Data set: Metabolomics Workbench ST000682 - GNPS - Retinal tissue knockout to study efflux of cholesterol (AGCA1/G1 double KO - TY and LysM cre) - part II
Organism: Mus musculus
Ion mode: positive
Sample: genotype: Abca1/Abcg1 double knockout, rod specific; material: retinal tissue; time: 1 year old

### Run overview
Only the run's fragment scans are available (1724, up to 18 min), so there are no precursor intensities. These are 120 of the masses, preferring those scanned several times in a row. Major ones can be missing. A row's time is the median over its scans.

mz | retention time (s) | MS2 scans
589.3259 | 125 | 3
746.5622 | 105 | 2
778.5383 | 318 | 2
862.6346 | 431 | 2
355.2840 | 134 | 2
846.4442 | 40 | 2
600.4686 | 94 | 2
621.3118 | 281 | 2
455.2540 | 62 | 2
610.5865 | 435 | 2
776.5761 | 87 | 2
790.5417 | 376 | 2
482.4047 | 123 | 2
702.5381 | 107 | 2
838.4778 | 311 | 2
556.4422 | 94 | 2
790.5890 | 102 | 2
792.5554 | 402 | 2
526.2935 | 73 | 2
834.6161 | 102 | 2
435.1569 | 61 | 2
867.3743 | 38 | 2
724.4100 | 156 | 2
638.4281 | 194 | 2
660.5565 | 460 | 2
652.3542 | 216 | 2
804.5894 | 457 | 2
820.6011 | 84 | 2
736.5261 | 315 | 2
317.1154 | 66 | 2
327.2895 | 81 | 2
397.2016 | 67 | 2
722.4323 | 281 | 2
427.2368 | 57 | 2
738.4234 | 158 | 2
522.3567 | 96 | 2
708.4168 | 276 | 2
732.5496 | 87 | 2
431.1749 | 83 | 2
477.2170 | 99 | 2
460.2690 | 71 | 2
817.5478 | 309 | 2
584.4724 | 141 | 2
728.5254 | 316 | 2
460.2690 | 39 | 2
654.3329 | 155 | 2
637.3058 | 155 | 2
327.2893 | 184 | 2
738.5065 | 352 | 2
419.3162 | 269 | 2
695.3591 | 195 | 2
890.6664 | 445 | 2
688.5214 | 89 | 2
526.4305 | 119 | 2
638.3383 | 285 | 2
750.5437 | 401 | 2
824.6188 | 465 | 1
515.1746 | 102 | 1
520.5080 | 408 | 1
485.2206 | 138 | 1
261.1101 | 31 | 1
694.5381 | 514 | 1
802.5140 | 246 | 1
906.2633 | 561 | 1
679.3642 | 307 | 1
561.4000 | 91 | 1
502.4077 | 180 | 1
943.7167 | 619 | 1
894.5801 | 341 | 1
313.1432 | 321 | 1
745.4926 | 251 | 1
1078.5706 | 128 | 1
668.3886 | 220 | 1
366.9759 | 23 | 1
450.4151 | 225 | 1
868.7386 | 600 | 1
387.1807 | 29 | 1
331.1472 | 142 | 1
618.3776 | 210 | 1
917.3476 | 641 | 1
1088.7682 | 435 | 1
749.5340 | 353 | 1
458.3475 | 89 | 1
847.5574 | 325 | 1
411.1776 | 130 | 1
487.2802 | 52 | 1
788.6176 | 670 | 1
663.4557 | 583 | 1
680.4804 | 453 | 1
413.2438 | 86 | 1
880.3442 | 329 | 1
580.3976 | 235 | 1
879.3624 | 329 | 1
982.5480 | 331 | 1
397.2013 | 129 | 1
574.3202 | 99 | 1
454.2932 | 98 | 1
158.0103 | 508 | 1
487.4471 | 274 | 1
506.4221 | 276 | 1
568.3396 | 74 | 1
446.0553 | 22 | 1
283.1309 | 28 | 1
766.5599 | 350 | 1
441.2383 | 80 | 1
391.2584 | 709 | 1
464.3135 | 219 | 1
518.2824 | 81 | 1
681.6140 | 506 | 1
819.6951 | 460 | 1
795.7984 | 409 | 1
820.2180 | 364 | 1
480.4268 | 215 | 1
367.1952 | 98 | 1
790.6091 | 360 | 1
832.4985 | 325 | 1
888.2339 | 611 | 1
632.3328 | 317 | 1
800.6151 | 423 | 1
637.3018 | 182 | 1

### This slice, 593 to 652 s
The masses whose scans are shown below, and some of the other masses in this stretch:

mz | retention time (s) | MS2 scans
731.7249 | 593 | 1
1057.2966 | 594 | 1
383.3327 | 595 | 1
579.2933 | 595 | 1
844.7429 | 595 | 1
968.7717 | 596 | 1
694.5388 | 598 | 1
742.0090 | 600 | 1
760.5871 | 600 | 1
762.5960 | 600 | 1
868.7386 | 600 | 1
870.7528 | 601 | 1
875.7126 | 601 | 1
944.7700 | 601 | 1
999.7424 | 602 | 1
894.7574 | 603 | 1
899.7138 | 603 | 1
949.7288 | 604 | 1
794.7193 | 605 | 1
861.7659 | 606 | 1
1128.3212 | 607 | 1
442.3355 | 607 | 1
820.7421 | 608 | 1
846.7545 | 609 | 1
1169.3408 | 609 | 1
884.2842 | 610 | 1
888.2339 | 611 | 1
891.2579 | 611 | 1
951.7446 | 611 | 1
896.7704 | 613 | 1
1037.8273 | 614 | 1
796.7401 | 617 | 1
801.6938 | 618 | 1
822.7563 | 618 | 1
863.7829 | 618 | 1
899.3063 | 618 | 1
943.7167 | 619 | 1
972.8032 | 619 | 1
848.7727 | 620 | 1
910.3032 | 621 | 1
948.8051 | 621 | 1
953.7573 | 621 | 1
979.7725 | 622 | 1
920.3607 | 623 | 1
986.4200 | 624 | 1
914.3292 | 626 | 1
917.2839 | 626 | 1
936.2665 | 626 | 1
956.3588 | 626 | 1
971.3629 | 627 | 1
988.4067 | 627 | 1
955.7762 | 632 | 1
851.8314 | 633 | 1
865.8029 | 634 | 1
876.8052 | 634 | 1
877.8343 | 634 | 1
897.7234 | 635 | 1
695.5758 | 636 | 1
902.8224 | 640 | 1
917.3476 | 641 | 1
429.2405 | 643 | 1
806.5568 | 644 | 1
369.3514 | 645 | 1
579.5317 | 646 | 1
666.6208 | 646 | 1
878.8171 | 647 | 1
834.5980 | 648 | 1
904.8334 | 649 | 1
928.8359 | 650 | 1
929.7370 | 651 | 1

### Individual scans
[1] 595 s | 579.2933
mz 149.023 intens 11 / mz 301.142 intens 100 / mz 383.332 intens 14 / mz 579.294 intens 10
Tentative composition C32H44NaO8+.
Fragment ions: 579.294: C32H44NaO8+ precursor; 149.023: C8H5O3+

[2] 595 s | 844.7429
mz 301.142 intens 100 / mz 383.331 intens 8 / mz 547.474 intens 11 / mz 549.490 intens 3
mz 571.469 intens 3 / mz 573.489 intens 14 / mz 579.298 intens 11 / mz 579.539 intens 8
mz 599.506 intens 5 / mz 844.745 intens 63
Likely formula C53H94O6 ([M+NH4]+, ion C53H98NO6+).
Fragment ions: 844.745: C53H98NO6+ precursor; 599.506: C39H67O4+; 573.489: C37H65O4+; 547.474: C35H63O4+; 383.331: C27H43O+; 301.142: C18H21O4+

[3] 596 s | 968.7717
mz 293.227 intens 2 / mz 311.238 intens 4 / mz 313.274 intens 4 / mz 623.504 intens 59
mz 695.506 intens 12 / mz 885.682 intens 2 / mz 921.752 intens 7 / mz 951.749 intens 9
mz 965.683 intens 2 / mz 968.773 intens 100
Level 3: TG 60:12 | C63H98O6 | [M+NH4]+. Only the total of carbons and double bonds is known.
Fragment ions: 968.773: C63H102NO6+ precursor; 951.749: C63H99O6+ loss of NH3; 921.752: C62H99NO4+•; 695.506: C47H67O4+; 623.504: C41H67O4+; 313.274: C19H37O3+; 311.238: C22H31O+

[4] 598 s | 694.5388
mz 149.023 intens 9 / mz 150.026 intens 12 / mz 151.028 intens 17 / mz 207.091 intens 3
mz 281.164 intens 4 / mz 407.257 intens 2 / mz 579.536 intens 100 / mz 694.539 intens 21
Composition C37H77NO8P+; not identified further.

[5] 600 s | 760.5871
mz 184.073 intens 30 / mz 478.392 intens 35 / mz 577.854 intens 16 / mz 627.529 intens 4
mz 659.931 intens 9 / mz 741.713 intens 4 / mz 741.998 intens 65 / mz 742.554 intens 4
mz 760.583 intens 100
Tentative composition C42H83NO8P+.

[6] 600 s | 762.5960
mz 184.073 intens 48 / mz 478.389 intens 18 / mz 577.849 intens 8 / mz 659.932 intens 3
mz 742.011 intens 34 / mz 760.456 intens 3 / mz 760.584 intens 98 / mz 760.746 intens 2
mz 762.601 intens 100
Tentative composition C42H85NO8P+.

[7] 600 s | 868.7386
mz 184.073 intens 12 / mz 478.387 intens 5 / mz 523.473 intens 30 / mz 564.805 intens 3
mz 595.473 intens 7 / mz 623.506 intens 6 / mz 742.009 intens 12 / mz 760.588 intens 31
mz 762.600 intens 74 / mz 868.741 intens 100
Lipid: TG 52:6 (C55H94O6, [M+NH4]+). Only the total of carbons and double bonds is known.
Fragment ions: 868.741: C55H98NO6+ precursor; 623.506: C41H67O4+; 595.473: C39H63O4+; 523.473: C33H63O4+; 478.387: C29H52NO4+

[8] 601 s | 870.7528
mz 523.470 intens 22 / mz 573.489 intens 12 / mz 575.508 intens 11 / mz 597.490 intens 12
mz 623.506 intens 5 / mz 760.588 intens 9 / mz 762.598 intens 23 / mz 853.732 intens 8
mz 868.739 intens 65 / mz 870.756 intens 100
Composition C55H100NO6+; not identified further.

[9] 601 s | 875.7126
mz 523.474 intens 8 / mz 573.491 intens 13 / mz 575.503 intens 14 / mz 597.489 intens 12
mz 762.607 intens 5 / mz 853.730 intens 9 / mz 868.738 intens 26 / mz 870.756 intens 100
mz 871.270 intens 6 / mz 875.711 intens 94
Tentative composition C55H96NaO6+.

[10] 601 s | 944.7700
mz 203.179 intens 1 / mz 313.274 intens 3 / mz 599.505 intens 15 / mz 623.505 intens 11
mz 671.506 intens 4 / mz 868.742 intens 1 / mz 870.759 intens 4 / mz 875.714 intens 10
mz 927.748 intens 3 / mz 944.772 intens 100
Composition C61H102NO6+; not identified further.
Fragment ions: 944.772: C61H102NO6+ precursor; 927.748: C61H99O6+ loss of NH3; 875.714: C57H95O6+ loss of C4H7N; 868.742: C55H98NO6+ loss of C6H4; 671.506: C45H67O4+; 623.505: C41H67O4+; 599.505: C39H67O4+; 313.274: C19H37O3+; 203.179: C15H23+

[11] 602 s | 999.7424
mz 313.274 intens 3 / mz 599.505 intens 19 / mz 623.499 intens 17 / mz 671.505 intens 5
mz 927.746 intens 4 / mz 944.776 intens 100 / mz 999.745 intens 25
Tentative composition C65H100NaO6+. This ion alone may not settle the call. Much of the strong signal is not assigned to this ion.

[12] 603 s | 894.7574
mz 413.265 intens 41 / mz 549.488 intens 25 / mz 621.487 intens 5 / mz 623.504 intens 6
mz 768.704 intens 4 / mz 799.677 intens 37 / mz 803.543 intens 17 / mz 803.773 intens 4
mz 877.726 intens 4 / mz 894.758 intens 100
Lipid: TG 54:7 (C57H96O6, [M+NH4]+). Sum composition; the individual chains are not resolved.
Fragment ions: 894.758: C57H100NO6+ precursor; 877.726: C57H97O6+ loss of NH3; 799.677: C51H91O6+ loss of C6H9N; 623.504: C41H67O4+; 621.487: C41H65O4+; 549.488: C35H65O4+

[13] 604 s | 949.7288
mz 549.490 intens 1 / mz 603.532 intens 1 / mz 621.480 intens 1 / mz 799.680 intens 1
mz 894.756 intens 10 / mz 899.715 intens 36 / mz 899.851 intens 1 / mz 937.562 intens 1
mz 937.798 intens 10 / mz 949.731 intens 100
Tentative composition C61H98NaO6+.
Fragment ions: 949.731: C61H98NaO6+ precursor; 549.490: C35H65O4+

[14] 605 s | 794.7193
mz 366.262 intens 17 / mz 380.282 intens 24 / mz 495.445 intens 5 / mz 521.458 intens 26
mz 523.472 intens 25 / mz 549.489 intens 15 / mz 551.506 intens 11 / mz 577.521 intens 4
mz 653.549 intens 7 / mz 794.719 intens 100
Tentative composition C49H96NO6+. Likely class: Glycerolipids.
Fragment ions: 794.719: C49H96NO6+ precursor; 577.521: C37H69O4+; 551.506: C35H67O4+; 549.489: C35H65O4+; 523.472: C33H63O4+; 521.458: C33H61O4+; 380.282: C22H38NO4+; 366.262: C21H36NO4+

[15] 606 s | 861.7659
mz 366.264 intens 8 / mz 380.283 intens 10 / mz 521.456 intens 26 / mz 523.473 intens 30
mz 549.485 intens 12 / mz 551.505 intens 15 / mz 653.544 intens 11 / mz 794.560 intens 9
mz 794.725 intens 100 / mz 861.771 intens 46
Composition C53H101N2O6+; not identified further. This ion alone may not settle the call.
Fragment ions: 861.771: C53H101N2O6+ precursor; 794.725: C49H96NO6+ loss of C4H5N; 653.544: C38H73N2O6+; 551.505: C35H67O4+; 523.473: C33H63O4+; 380.283: C25H36N2O+•; 366.264: C21H36NO4+

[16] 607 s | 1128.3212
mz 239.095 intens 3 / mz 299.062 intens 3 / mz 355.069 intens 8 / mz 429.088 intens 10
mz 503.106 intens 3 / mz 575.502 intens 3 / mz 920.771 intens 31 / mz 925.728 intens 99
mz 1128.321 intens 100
Reads as siloxane background ion. This scan alone may not settle the call.

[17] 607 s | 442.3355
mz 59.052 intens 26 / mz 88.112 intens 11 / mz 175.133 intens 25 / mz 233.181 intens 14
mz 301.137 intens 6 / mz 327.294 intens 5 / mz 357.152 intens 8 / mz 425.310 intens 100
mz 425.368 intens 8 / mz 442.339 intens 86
Losses from the precursor: NH3 to 425.310. Low-mass fragments fit 88.112 C5H14N+. Tentative formulas, best first: C25H48NO3S+, score 0.48. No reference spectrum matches.

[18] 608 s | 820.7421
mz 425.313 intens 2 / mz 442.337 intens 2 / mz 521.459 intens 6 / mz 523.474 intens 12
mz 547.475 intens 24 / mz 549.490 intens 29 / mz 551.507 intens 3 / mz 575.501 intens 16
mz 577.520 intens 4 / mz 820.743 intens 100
Level 3: TG 48:2 | C51H94O6 | [M+NH4]+. Only the total of carbons and double bonds is known.
Fragment ions: 820.743: C51H98NO6+ precursor; 577.520: C37H69O4+; 575.501: C37H67O4+; 551.507: C35H67O4+; 549.490: C35H65O4+; 547.475: C35H63O4+; 523.474: C33H63O4+; 521.459: C33H61O4+

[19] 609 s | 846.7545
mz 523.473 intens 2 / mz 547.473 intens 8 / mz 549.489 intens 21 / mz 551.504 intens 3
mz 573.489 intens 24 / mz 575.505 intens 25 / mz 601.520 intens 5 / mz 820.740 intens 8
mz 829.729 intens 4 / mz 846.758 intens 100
Composition C53H100NO6+; not identified further.
Fragment ions: 846.758: C53H100NO6+ precursor; 829.729: C53H97O6+ loss of NH3; 820.740: C51H98NO6+ loss of C2H2; 601.520: C39H69O4+; 575.505: C37H67O4+; 573.489: C37H65O4+; 551.504: C35H67O4+; 549.489: C35H65O4+; 547.473: C35H63O4+; 523.473: C33H63O4+

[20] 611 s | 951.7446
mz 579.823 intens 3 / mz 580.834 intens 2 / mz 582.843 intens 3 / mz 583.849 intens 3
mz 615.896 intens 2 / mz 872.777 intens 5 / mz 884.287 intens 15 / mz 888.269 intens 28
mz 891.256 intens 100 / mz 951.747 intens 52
Tentative composition C63H99O6+. This scan alone may not settle the call. Much of the strong signal is not assigned to this ion.

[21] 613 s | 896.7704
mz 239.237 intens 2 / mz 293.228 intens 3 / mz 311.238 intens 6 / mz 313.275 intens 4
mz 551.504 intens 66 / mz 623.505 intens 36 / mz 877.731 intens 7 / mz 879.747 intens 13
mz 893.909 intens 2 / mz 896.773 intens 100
triacylglycerol; TG 54:6; C57H98O6; [M+NH4]+. Sum composition; the individual chains are not resolved.
Fragment ions: 896.773: C57H102NO6+ precursor; 879.747: C57H99O6+ loss of NH3; 623.505: C41H67O4+; 551.504: C35H67O4+; 313.275: C19H37O3+; 311.238: C22H31O+; 293.228: C22H29+

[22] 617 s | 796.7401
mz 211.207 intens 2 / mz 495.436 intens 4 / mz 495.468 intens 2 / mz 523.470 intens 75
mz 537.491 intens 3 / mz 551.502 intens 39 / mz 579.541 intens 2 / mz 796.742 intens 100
triacylglycerol; TG 46:0; C49H94O6; [M+NH4]+.
Fragment ions: 796.742: C49H98NO6+ precursor; 551.502: C35H67O4+; 537.491: C34H65O4+; 523.470: C33H63O4+

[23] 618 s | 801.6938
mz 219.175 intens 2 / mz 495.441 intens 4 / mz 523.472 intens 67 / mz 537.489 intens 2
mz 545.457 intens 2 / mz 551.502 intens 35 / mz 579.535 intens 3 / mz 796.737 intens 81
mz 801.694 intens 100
Appears at about the same time as scan 22, and together they fit one molecule, C49H94O6, as [M+NH4]+ there and [M+Na]+ here. So this ion is probably C49H94NaO6+.

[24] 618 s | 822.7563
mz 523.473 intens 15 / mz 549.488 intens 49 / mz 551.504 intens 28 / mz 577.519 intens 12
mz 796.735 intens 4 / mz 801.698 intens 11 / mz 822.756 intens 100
triacylglycerol; TG 48:1; C51H96O6; [M+NH4]+. Sum composition; the individual chains are not resolved.
Fragment ions: 822.756: C51H100NO6+ precursor; 796.735: C49H98NO6+ loss of C2H2; 577.519: C37H69O4+; 551.504: C35H67O4+; 549.488: C35H65O4+; 523.473: C33H63O4+

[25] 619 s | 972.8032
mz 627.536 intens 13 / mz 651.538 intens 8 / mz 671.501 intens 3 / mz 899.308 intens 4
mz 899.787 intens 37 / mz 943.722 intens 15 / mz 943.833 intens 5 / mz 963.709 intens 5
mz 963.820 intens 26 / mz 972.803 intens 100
Composition C63H106NO6+; not identified further.
Fragment ions: 972.803: C63H106NO6+ precursor; 899.787: C61H103O4+ loss of C2H3NO2; 671.501: C45H67O4+; 627.536: C41H71O4+

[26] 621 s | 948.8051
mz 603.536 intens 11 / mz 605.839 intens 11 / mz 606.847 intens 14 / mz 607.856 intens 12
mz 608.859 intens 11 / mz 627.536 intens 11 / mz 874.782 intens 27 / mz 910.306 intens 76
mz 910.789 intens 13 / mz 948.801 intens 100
Tentative composition C61H106NO6+.

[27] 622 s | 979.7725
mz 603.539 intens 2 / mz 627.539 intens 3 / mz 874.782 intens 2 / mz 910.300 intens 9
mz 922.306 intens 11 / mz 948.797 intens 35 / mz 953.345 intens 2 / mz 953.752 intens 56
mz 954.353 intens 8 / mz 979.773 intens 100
Composition C63H104NaO6+; not identified further. This ion alone may not settle the call.

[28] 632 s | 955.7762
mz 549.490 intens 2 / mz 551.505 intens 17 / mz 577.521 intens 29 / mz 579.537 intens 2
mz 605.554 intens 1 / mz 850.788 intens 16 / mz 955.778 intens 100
Tentative composition C63H103O6+.
Fragment ions: 955.778: C63H103O6+ precursor; 850.788: C61H102O+•; 579.537: C37H71O4+; 577.521: C37H69O4+; 551.505: C35H67O4+; 549.490: C35H65O4+

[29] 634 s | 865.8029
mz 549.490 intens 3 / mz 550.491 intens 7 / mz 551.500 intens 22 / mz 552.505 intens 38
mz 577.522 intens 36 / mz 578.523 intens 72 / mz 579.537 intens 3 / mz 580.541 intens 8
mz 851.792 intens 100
Tentative composition C54H106NO6+. What was isolated is the M+1 isotope of that ion.

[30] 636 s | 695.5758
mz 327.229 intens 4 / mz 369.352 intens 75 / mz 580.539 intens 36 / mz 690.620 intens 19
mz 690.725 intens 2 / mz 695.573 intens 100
Likely the lipid CE 20:4 (C47H76O2, [M+Na]+).
Fragment ions: 695.573: C47H76NaO2+ precursor; 369.352: C27H45+; 327.229: C20H32NaO2+

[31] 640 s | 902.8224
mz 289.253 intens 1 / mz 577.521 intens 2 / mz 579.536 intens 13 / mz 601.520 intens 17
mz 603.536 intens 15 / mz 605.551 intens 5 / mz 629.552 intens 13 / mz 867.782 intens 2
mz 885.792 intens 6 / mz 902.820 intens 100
[M+NH4]+ of TG 54:3, C57H104O6 (rule-based lipid annotation).
Fragment ions: 902.820: C57H108NO6+ precursor; 885.792: C57H105O6+ loss of NH3; 867.782: C57H103O5+ loss of H2O + NH3; 629.552: C41H73O4+; 605.551: C39H73O4+; 603.536: C39H71O4+; 601.520: C39H69O4+; 579.536: C37H71O4+; 577.521: C37H69O4+; 289.253: C20H33O+

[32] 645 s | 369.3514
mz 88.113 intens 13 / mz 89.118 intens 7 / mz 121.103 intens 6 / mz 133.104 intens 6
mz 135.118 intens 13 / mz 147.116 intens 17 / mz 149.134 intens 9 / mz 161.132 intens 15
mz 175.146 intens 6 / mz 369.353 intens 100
Composition C27H45+; not identified further. Possibly formed in the source.

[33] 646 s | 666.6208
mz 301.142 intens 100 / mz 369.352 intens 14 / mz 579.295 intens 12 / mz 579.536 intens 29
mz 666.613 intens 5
Composition C45H80NO2+; not identified further. This scan alone may not settle the call. Much of the strong signal is not assigned to this ion.

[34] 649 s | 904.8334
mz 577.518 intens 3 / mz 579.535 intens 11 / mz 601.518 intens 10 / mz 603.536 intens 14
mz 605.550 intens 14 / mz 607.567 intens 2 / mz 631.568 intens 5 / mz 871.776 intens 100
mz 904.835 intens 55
Tentative composition C57H110NO6+. Much of the strong signal is not assigned to this ion.

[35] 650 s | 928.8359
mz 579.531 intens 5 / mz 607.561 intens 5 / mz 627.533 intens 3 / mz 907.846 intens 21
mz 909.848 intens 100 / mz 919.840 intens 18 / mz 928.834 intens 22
Tentative composition C59H110NO6+. Much of the strong signal is not assigned to this ion.

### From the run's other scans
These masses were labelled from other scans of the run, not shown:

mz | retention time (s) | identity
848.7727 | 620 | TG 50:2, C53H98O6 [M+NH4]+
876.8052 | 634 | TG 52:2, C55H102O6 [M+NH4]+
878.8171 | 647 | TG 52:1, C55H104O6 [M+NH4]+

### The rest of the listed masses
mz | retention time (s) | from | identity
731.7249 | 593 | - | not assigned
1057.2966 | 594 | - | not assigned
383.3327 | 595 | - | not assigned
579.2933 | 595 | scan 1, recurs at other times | tentatively C32H44NaO8+ (perhaps background, or a peak's tail)
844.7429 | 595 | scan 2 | probably C53H94O6 [M+NH4]+
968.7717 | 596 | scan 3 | TG 60:12, C63H98O6 [M+NH4]+
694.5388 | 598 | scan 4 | probably C37H77NO8P+
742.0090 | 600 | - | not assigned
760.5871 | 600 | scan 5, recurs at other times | tentatively C42H83NO8P+ (perhaps background, or a peak's tail)
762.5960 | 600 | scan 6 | tentatively C42H85NO8P+
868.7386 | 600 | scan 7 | TG 52:6, C55H94O6 [M+NH4]+
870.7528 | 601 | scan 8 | probably C55H100NO6+
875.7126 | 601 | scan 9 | tentatively C55H96NaO6+
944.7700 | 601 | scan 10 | C61H102NO6+
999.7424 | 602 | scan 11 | tentatively C65H100NaO6+ (the spectrum may be mixed)
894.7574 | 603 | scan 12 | TG 54:7, C57H96O6 [M+NH4]+
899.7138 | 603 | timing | probably [M+Na]+ of the molecule that gives 894.7574 (TG 54:7)
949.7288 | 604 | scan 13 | tentatively C61H98NaO6+
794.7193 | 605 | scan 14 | tentatively C49H96NO6+
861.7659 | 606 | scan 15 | probably C53H101N2O6+
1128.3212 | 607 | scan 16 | probably a siloxane background ion
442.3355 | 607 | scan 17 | not assigned
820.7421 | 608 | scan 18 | TG 48:2, C51H94O6 [M+NH4]+
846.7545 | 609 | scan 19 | C53H100NO6+
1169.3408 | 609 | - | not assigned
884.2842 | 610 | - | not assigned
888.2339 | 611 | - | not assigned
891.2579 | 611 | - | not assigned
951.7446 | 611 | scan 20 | tentatively C63H99O6+ (the spectrum may be mixed)
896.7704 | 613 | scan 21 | TG 54:6, C57H98O6 [M+NH4]+
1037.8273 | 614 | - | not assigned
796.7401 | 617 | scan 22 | TG 46:0, C49H94O6 [M+NH4]+
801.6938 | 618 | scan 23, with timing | probably [M+Na]+ of the molecule that gives 796.7401 (TG 46:0)
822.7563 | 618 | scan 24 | TG 48:1, C51H96O6 [M+NH4]+
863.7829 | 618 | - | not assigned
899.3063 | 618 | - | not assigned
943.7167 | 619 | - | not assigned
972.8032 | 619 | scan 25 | C63H106NO6+
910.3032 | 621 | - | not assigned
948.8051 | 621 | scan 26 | tentatively C61H106NO6+
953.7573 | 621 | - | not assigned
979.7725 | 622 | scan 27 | probably C63H104NaO6+
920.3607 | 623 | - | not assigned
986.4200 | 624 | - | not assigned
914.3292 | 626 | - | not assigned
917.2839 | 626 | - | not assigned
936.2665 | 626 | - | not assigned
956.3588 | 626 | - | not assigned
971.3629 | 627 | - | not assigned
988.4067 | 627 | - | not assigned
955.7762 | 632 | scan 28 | tentatively C63H103O6+
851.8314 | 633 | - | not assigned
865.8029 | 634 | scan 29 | perhaps an isotope peak of C54H106NO6+
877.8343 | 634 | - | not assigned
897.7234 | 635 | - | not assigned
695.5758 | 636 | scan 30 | likely CE 20:4, C47H76O2 [M+Na]+
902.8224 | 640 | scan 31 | TG 54:3, C57H104O6 [M+NH4]+
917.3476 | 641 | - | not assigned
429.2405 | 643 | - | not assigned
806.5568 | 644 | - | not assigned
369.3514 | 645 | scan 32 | probably C27H45+
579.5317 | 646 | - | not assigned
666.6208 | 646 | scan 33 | probably C45H80NO2+ (the spectrum may be mixed)
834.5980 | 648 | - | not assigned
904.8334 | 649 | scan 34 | tentatively C57H110NO6+ (the spectrum may be mixed)
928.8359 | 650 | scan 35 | tentatively C59H110NO6+ (the spectrum may be mixed)
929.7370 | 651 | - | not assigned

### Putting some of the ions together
- At 603 s, 2 masses probably come from one molecule, TG 54:7 (C57H96O6): 894.7574 [M+NH4]+ and 899.7138 [M+Na]+.
- At 617 s, 2 masses probably come from one molecule, TG 46:0 (C49H94O6): 796.7401 [M+NH4]+ and 801.6938 [M+Na]+.